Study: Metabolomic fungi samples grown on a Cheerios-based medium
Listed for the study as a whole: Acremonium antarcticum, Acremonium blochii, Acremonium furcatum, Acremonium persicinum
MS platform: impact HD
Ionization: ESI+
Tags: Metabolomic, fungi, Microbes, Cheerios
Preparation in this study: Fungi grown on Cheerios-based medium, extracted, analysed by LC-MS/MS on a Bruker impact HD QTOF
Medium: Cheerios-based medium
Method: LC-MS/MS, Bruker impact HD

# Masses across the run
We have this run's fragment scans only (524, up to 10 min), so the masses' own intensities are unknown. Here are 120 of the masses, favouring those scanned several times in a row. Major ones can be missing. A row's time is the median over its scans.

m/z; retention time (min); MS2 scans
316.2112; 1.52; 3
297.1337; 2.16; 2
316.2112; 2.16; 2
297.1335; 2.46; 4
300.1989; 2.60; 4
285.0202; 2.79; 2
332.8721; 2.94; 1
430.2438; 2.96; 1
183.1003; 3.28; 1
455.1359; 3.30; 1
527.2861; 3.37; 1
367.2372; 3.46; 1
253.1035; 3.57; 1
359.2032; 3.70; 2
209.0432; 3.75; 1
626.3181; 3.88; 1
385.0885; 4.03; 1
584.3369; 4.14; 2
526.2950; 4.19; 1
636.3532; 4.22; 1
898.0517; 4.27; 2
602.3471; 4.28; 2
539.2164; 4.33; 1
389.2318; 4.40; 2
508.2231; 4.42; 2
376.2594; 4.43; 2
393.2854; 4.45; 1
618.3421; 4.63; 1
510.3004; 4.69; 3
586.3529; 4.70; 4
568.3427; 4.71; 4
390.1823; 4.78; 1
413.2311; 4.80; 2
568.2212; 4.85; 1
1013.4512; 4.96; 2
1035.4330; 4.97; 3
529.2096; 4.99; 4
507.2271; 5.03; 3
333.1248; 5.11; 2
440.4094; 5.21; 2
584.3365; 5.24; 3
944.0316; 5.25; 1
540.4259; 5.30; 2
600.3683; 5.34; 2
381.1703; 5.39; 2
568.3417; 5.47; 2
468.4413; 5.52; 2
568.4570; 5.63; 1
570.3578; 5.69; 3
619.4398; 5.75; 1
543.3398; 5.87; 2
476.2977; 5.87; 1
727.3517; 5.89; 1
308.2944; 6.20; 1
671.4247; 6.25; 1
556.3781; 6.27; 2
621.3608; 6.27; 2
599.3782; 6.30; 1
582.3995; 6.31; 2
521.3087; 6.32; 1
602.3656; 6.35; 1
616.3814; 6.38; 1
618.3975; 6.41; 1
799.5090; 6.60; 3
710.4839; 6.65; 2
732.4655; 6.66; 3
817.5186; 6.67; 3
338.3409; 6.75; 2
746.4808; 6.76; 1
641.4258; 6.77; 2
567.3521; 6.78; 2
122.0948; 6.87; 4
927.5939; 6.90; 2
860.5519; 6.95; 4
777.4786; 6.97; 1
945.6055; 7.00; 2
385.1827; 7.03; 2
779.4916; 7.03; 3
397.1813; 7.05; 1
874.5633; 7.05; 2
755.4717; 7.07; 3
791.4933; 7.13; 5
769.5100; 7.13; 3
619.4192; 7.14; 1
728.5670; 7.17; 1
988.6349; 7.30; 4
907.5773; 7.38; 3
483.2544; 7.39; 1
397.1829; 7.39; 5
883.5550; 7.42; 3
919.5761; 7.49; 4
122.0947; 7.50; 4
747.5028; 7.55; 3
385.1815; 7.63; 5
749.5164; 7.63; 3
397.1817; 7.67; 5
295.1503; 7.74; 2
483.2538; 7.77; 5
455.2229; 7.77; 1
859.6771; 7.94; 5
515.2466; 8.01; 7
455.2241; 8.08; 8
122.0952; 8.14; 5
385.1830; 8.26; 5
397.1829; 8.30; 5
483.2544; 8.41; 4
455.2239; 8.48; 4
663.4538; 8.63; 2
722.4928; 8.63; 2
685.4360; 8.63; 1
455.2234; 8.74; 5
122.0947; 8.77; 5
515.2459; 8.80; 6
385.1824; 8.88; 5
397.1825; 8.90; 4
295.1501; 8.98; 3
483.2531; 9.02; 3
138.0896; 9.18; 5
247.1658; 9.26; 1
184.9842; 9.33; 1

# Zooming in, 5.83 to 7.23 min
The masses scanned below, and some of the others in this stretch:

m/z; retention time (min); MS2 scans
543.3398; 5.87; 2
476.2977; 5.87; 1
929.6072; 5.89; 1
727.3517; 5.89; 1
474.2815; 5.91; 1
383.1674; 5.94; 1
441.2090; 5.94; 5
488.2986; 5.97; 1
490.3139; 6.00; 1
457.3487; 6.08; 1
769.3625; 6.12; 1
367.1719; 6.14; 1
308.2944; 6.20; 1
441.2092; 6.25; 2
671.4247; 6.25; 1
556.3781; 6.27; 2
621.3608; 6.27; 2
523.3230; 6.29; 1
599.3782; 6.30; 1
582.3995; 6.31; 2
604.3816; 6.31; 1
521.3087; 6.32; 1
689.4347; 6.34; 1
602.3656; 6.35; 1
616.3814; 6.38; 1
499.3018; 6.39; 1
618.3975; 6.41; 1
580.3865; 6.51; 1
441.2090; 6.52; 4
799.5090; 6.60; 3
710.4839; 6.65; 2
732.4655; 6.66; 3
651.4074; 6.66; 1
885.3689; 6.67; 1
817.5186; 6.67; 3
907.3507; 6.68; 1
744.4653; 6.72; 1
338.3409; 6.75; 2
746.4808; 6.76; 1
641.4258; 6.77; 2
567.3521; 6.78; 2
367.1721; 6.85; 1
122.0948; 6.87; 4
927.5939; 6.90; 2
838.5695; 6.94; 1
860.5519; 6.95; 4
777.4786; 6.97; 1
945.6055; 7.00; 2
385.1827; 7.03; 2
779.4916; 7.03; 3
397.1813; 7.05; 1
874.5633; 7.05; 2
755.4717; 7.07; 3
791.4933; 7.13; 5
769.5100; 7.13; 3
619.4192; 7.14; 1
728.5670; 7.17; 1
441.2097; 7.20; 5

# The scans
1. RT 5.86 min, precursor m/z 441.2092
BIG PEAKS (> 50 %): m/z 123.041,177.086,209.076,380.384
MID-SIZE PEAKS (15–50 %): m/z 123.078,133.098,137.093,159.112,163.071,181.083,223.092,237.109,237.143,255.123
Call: Best ion formula, uncertain: C20H34NaO9+. This scan alone may not settle the call.
Annotated peaks: m/z 237.143 C12H22NaO3+ | m/z 223.092 C10H16NaO4+ | m/z 177.086 C9H14NaO2+ | m/z 163.071 C8H12NaO2+ | m/z 137.093 C7H14NaO+

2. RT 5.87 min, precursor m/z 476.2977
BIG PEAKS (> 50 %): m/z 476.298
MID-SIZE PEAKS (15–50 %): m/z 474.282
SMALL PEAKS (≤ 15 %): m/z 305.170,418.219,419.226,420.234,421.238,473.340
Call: Best ion formula, uncertain: C25H43NNaO6+. This scan alone may not settle the call.

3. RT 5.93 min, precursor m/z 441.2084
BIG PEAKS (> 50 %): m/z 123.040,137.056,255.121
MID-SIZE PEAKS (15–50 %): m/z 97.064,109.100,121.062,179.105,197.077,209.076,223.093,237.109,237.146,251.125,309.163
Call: Best ion formula, uncertain: C20H34NaO9+. This scan alone may not settle the call.
Annotated peaks: m/z 309.163 C15H26NaO5+ | m/z 255.121 C13H19O5+ | m/z 223.093 C10H16NaO4+ | m/z 197.077 C8H14NaO4+ | m/z 179.105 C11H15O2+ | m/z 137.056 C6H10NaO2+ | m/z 121.062 C6H10NaO+ | m/z 109.100 C8H13+ | m/z 97.064 C6H9O+

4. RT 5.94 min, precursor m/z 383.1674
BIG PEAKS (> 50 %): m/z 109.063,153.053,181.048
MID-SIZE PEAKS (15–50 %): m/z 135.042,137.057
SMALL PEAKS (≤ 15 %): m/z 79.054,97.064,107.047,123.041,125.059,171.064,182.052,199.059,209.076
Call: Tentative formulas, best first: C17H28NaO8+ 0.15. By mass alone: 79.054 C6H7+.

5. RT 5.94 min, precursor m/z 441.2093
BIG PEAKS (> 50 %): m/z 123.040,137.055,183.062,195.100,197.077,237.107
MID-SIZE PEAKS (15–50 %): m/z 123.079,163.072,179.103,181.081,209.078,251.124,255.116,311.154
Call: Best ion formula, uncertain: C20H34NaO9+. This scan alone may not settle the call.
Annotated peaks: m/z 255.116 C11H20NaO5+ | m/z 197.077 C8H14NaO4+ | m/z 195.100 C11H15O3+ | m/z 183.062 C7H12NaO4+ | m/z 179.103 C9H16NaO2+ | m/z 163.072 C8H12NaO2+ | m/z 137.055 C6H10NaO2+ | m/z 123.079 C8H11O+

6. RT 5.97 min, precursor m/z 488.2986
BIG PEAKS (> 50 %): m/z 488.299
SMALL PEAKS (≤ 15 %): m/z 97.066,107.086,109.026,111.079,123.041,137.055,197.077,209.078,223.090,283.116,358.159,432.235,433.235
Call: Neutral losses: C4H8 to 432.235. By mass alone: 107.086 C8H11+.

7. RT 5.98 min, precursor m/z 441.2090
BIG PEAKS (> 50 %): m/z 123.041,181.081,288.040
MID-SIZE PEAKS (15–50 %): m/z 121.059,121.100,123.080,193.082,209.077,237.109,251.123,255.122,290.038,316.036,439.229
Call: Likely formula C20H34O9 ([M+Na]+, ion C20H34NaO9+). This scan alone may not settle the call.
Annotated peaks: m/z 255.122 C13H19O5+ | m/z 251.123 C12H20NaO4+ | m/z 193.082 C9H14NaO3+ | m/z 123.080 C8H11O+ | m/z 121.100 C9H13+

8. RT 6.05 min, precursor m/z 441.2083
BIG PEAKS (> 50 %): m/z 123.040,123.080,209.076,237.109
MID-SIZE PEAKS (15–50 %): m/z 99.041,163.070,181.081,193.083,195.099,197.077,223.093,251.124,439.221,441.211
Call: Likely formula C20H34O9 ([M+Na]+, ion C20H34NaO9+). This scan alone may not settle the call.
Annotated peaks: m/z 441.211 precursor | m/z 197.077 C8H14NaO4+ | m/z 195.099 C11H15O3+ | m/z 123.080 C8H11O+ | m/z 99.041 C3H8NaO2+

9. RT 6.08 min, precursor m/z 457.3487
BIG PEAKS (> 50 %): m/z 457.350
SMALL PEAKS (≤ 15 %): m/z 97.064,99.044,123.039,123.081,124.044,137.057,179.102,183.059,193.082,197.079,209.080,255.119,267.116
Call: No confident match or formula.

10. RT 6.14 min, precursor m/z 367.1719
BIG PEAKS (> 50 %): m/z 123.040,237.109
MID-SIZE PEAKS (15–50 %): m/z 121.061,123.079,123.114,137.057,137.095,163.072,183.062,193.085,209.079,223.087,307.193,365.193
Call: Best ion formula, uncertain: C19H23N6S+. This scan alone may not settle the call. Much of the strong signal is not assigned to this ion.

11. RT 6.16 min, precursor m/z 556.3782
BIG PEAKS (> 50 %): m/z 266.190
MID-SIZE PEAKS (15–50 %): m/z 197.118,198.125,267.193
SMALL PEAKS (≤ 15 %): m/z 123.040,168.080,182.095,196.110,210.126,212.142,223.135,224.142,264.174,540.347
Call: Tentative formulas, best first: C37H50NO3+ 0.73. Under C37H50NO3+: assigned product ions: 540.347 C36H46NO3+, 266.190 C19H24N+, 264.174 C19H22N+, 224.142 C16H18N+, 210.126 C15H16N+, 198.125 C14H16N+, 196.110 C14H14N+.

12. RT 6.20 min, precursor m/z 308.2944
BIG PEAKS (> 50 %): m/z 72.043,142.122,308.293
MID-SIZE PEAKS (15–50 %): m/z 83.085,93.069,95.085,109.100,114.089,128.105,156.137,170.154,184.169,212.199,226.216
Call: A weak lead: FA 18:2 amide of dimethylamine, C20H37NO, [M+H]+.
Annotated peaks: m/z 308.293 precursor | m/z 226.216 C14H28NO+ (C6H10 lost) | m/z 212.199 C13H26NO+ (C7H12 lost) | m/z 184.169 C11H22NO+ | m/z 156.137 C9H18NO+ | m/z 142.122 C8H16NO+ | m/z 128.105 C7H14NO+ | m/z 109.100 C8H13+ | m/z 95.085 C7H11+ | m/z 93.069 C7H9+ | m/z 83.085 C6H11+ | m/z 72.043 C3H6NO+

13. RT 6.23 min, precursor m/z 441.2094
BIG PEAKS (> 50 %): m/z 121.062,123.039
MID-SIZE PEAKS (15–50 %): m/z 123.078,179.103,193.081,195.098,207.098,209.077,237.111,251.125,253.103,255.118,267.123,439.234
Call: Likely formula C20H34O9 ([M+Na]+, ion C20H34NaO9+). This scan alone may not settle the call.
Annotated peaks: m/z 255.118 C11H20NaO5+ | m/z 253.103 C11H18NaO5+ | m/z 207.098 C10H16NaO3+ | m/z 195.098 C9H16NaO3+ | m/z 193.081 C9H14NaO3+ | m/z 179.103 C9H16NaO2+ | m/z 123.078 C8H11O+ | m/z 121.062 C6H10NaO+

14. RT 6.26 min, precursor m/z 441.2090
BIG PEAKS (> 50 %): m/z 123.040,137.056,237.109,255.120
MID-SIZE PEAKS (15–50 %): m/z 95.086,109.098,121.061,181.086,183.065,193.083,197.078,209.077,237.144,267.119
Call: Likely formula C20H34O9 ([M+Na]+, ion C20H34NaO9+). This scan alone may not settle the call.
Annotated peaks: m/z 237.144 C12H22NaO3+ | m/z 193.083 C9H14NaO3+ | m/z 183.065 C9H11O4+ | m/z 137.056 C6H10NaO2+ | m/z 121.061 C6H10NaO+ | m/z 95.086 C7H11+

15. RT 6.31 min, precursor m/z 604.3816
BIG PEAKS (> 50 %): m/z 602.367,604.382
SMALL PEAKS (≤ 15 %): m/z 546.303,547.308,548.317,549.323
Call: Tentative formulas, best first: C34H54NO8+ 0.11; C32H55NNaO8+ 0.09. Neutral losses: C4H8 to 548.317.

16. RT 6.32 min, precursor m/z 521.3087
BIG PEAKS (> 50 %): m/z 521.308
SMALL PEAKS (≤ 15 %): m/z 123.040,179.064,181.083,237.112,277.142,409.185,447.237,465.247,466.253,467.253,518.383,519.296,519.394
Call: Ion formula C27H46NaO8+; adduct and structure open. This scan alone may not settle the call.

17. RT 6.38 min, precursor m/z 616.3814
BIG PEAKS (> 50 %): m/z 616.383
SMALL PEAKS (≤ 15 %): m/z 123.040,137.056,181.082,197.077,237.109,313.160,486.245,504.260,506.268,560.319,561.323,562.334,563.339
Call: Tentative formulas, best first: C33H55NNaO8+ 0.23.

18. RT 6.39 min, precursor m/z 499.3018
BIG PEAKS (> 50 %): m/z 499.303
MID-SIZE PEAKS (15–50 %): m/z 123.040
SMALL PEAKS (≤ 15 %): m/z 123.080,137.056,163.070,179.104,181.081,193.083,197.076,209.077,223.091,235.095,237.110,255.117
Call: Likely formula C28H44O6 ([M+Na]+, ion C28H44NaO6+). This ion alone may not settle the call.
Annotated peaks: m/z 499.303 precursor | m/z 255.117 C11H20NaO5+ | m/z 235.095 C13H15O4+ | m/z 223.091 C10H16NaO4+ | m/z 197.076 C8H14NaO4+ | m/z 193.083 C9H14NaO3+ | m/z 179.104 C9H16NaO2+ | m/z 137.056 C6H10NaO2+ | m/z 123.080 C8H11O+

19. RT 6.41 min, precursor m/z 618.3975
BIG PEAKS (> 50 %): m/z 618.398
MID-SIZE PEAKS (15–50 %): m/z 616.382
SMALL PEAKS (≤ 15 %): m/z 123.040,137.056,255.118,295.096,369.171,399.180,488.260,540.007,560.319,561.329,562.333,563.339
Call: Tentative formulas, best first: C33H57NNaO8+ 0.11. Neutral losses: C4H8 to 562.333.

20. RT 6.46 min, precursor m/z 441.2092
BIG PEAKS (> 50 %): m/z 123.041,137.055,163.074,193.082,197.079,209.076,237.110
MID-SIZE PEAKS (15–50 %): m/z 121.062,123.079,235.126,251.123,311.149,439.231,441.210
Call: Likely formula C20H34O9 ([M+Na]+, ion C20H34NaO9+). This scan alone may not settle the call.
Annotated peaks: m/z 441.210 precursor | m/z 251.123 C12H20NaO4+ | m/z 193.082 C9H14NaO3+ | m/z 163.074 C10H11O2+ | m/z 123.079 C8H11O+ | m/z 121.062 C6H10NaO+

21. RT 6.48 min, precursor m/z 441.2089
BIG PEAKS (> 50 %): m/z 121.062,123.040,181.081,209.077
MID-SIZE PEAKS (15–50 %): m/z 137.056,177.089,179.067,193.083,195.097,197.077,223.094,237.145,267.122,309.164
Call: Likely formula C20H34O9 ([M+Na]+, ion C20H34NaO9+). This scan alone may not settle the call.
Annotated peaks: m/z 309.164 C15H26NaO5+ | m/z 267.122 C14H19O5+ | m/z 223.094 C12H15O4+ | m/z 197.077 C8H14NaO4+ | m/z 195.097 C9H16NaO3+ | m/z 179.067 C8H12NaO3+ | m/z 177.089 C11H13O2+ | m/z 137.056 C6H10NaO2+ | m/z 121.062 C6H10NaO+

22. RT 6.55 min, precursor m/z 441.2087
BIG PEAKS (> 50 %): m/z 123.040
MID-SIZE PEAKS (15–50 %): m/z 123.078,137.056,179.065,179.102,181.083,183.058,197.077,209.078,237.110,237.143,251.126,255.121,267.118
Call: Likely formula C20H34O9 ([M+Na]+, ion C20H34NaO9+). This scan alone may not settle the call.
Annotated peaks: m/z 267.118 C12H20NaO5+ | m/z 255.121 C13H19O5+ | m/z 251.126 C14H19O4+ | m/z 237.143 C12H22NaO3+ | m/z 197.077 C8H14NaO4+ | m/z 179.102 C9H16NaO2+ | m/z 137.056 C6H10NaO2+

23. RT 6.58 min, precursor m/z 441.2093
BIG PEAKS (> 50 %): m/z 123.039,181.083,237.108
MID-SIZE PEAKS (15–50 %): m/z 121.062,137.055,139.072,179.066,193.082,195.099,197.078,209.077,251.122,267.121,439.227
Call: Likely formula C20H34O9 ([M+Na]+, ion C20H34NaO9+). This scan alone may not settle the call.
Annotated peaks: m/z 267.121 C14H19O5+ | m/z 251.122 C12H20NaO4+ | m/z 193.082 C9H14NaO3+ | m/z 179.066 C8H12NaO3+ | m/z 139.072 C6H12NaO2+ | m/z 137.055 C6H10NaO2+ | m/z 121.062 C6H10NaO+

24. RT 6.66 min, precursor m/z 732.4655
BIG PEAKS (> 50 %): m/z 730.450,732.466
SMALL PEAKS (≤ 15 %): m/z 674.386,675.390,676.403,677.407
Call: Tentative formulas, best first: C41H66NO10+ 0.11.

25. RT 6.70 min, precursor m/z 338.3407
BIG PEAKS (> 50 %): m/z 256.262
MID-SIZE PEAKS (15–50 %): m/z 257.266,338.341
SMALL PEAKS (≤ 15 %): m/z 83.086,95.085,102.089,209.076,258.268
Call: [M+H]+ of C22H43NO; probably N-cyclohexylhexadecanamide, CCCCCCCCCCCCCCCC(=O)NC1CCCCC1 or a near isomer. Class: Fatty Acyls.
Annotated peaks: m/z 338.341 precursor | m/z 256.262 C16H34NO+ (C6H10 lost)

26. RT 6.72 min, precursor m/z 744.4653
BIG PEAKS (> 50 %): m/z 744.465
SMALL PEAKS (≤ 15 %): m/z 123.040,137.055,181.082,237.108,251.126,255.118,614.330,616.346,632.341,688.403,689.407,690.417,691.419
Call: Tentative formulas, best first: C40H67NNaO10+ 0.21.

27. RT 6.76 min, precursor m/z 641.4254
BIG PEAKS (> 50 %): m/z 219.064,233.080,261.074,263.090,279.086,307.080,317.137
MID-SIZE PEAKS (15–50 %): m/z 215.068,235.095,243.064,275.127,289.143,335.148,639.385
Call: Best ion formula, uncertain: C35H61O10+. This ion alone may not settle the call.
Annotated peaks: m/z 335.148 C18H23O6+ | m/z 317.137 C18H21O5+ | m/z 307.080 C15H15O7+ | m/z 289.143 C17H21O4+ | m/z 279.086 C14H15O6+ | m/z 275.127 C16H19O4+ | m/z 263.090 C14H15O5+ | m/z 261.074 C14H13O5+ | m/z 243.064 C14H11O4+ | m/z 235.095 C13H15O4+ | m/z 233.080 C13H13O4+ | m/z 219.064 C12H11O4+ | m/z 215.068 C13H11O3+

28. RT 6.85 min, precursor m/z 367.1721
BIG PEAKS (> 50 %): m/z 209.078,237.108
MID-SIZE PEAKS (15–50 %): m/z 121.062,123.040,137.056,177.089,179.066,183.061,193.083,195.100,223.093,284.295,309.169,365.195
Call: Best ion formula, uncertain: C17H28NaO7+. The call may need more than this one scan.
Annotated peaks: m/z 309.169 C17H25O5+ | m/z 195.100 C11H15O3+ | m/z 183.061 C7H12NaO4+ | m/z 179.066 C8H12NaO3+ | m/z 177.089 C11H13O2+ | m/z 137.056 C6H10NaO2+ | m/z 121.062 C6H10NaO+

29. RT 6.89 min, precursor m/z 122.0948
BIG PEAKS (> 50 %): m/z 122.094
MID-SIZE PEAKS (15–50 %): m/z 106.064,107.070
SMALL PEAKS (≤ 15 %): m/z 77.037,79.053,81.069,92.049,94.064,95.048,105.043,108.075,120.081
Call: Likely formula C8H11N ([M+H]+, ion C8H12N+).
Chance of each structure for C8H11N [M+H]+: 2,4,6-Trimethylpyridine, Cc1cc(C)nc(C)c1 0.21 | 3,5-Xylidine, Cc1cc(C)cc(N)c1 0.04 | 2,3-Xylidine, Cc1cccc(N)c1C 0.03 | 2,4-Dimethylaniline, Cc1ccc(N)c(C)c1 0.03 | none of these 0.69
Annotated peaks: m/z 122.094 precursor | m/z 106.064 C7H8N+ (CH4 lost) | m/z 94.064 C6H8N+ (C2H4 lost) | m/z 92.049 C6H6N+ (C2H6 lost) | m/z 81.069 C6H9+ (C2H3N lost) | m/z 79.053 C6H7+ (C2H5N lost) | m/z 77.037 C6H5+ (C2H7N lost)

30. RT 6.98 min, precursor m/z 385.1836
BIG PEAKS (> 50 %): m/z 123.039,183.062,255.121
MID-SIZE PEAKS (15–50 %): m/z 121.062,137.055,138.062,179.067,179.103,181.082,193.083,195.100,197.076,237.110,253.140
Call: Best ion formula, uncertain: C17H30NaO8+.
Annotated peaks: m/z 255.121 C13H19O5+ | m/z 253.140 C12H22NaO4+ | m/z 197.076 C8H14NaO4+ | m/z 195.100 C11H15O3+ | m/z 193.083 C9H14NaO3+ | m/z 183.062 C7H12NaO4+ | m/z 179.103 C9H16NaO2+ | m/z 179.067 C8H12NaO3+ | m/z 121.062 C6H10NaO+

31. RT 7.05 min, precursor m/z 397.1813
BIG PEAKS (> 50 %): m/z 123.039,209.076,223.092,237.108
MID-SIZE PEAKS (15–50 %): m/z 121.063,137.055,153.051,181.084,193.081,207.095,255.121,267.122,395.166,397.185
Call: Likely formula C18H30O8 ([M+Na]+, ion C18H30NaO8+). This scan alone may not settle the call.
Annotated peaks: m/z 397.185 precursor | m/z 267.122 C14H19O5+ | m/z 255.121 C13H19O5+ | m/z 223.092 C10H16NaO4+ | m/z 193.081 C9H14NaO3+ | m/z 153.051 C6H10NaO3+

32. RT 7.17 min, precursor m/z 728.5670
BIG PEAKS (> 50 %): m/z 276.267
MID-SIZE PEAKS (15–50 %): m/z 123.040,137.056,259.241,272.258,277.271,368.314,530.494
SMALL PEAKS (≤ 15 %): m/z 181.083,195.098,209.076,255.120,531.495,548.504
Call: Likely formula C41H77NO9 ([M+H]+, ion C41H78NO9+).
Annotated peaks: m/z 548.504 C35H66NO3+ | m/z 531.495 C32H67O5+ | m/z 368.314 C22H42NO3+ | m/z 276.267 C19H34N+ | m/z 272.258 C16H34NO2+ | m/z 259.241 C19H31+ | m/z 255.120 C13H19O5+

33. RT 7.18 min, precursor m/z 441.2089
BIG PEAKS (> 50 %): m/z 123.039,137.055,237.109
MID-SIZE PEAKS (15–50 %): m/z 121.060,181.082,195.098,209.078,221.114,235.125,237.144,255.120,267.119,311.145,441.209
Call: Likely formula C20H34O9 ([M+Na]+, ion C20H34NaO9+). This scan alone may not settle the call.
Annotated peaks: m/z 441.209 precursor | m/z 237.144 C12H22NaO3+ | m/z 195.098 C9H16NaO3+ | m/z 137.055 C6H10NaO2+ | m/z 121.060 C6H10NaO+

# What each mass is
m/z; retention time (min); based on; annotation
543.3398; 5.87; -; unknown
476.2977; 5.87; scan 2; tentatively C25H43NNaO6+
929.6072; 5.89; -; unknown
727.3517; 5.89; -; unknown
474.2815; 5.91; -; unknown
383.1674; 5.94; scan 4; unknown
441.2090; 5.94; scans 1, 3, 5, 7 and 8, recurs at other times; probably C20H34O9 [M+Na]+ (perhaps background, or a peak's tail)
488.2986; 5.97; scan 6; unknown
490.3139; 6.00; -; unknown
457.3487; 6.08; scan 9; unknown
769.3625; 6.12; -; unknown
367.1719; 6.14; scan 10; tentatively C19H23N6S+ (the spectrum may be mixed)
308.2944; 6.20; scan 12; tentatively FA 18:2 amide of dimethylamine, C20H37NO [M+H]+
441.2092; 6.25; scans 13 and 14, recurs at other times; probably C20H34O9 [M+Na]+ (perhaps background, or a peak's tail)
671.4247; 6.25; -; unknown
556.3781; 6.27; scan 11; unknown
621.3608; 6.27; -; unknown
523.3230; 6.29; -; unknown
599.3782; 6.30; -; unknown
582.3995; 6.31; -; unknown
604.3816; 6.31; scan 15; unknown
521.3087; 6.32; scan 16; probably C27H46NaO8+
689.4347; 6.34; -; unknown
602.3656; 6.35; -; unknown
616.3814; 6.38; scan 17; unknown
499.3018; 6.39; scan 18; probably C28H44O6 [M+Na]+
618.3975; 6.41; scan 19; unknown
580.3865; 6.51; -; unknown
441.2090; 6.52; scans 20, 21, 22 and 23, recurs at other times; probably C20H34O9 [M+Na]+ (perhaps background, or a peak's tail)
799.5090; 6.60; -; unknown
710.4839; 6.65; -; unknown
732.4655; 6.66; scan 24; unknown
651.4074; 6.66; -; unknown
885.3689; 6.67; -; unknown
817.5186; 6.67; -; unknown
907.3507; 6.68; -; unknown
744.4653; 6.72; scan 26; unknown
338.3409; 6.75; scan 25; likely N-cyclohexylhexadecanamide or an isomer, C22H43NO [M+H]+, usually a lab contaminant
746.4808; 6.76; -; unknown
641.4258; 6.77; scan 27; tentatively C35H61O10+
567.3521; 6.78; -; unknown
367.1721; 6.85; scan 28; tentatively C17H28NaO7+
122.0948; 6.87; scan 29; probably C8H11N [M+H]+
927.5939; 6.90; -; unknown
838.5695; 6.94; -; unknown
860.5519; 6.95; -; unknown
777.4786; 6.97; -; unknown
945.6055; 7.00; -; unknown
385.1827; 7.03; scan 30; tentatively C17H30NaO8+
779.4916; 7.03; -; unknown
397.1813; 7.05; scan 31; probably C18H30O8 [M+Na]+
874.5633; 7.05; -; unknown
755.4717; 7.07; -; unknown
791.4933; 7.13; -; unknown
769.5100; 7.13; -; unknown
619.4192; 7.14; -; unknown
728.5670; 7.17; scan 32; probably C41H77NO9 [M+H]+
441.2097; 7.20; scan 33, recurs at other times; probably C20H34O9 [M+Na]+ (perhaps background, or a peak's tail)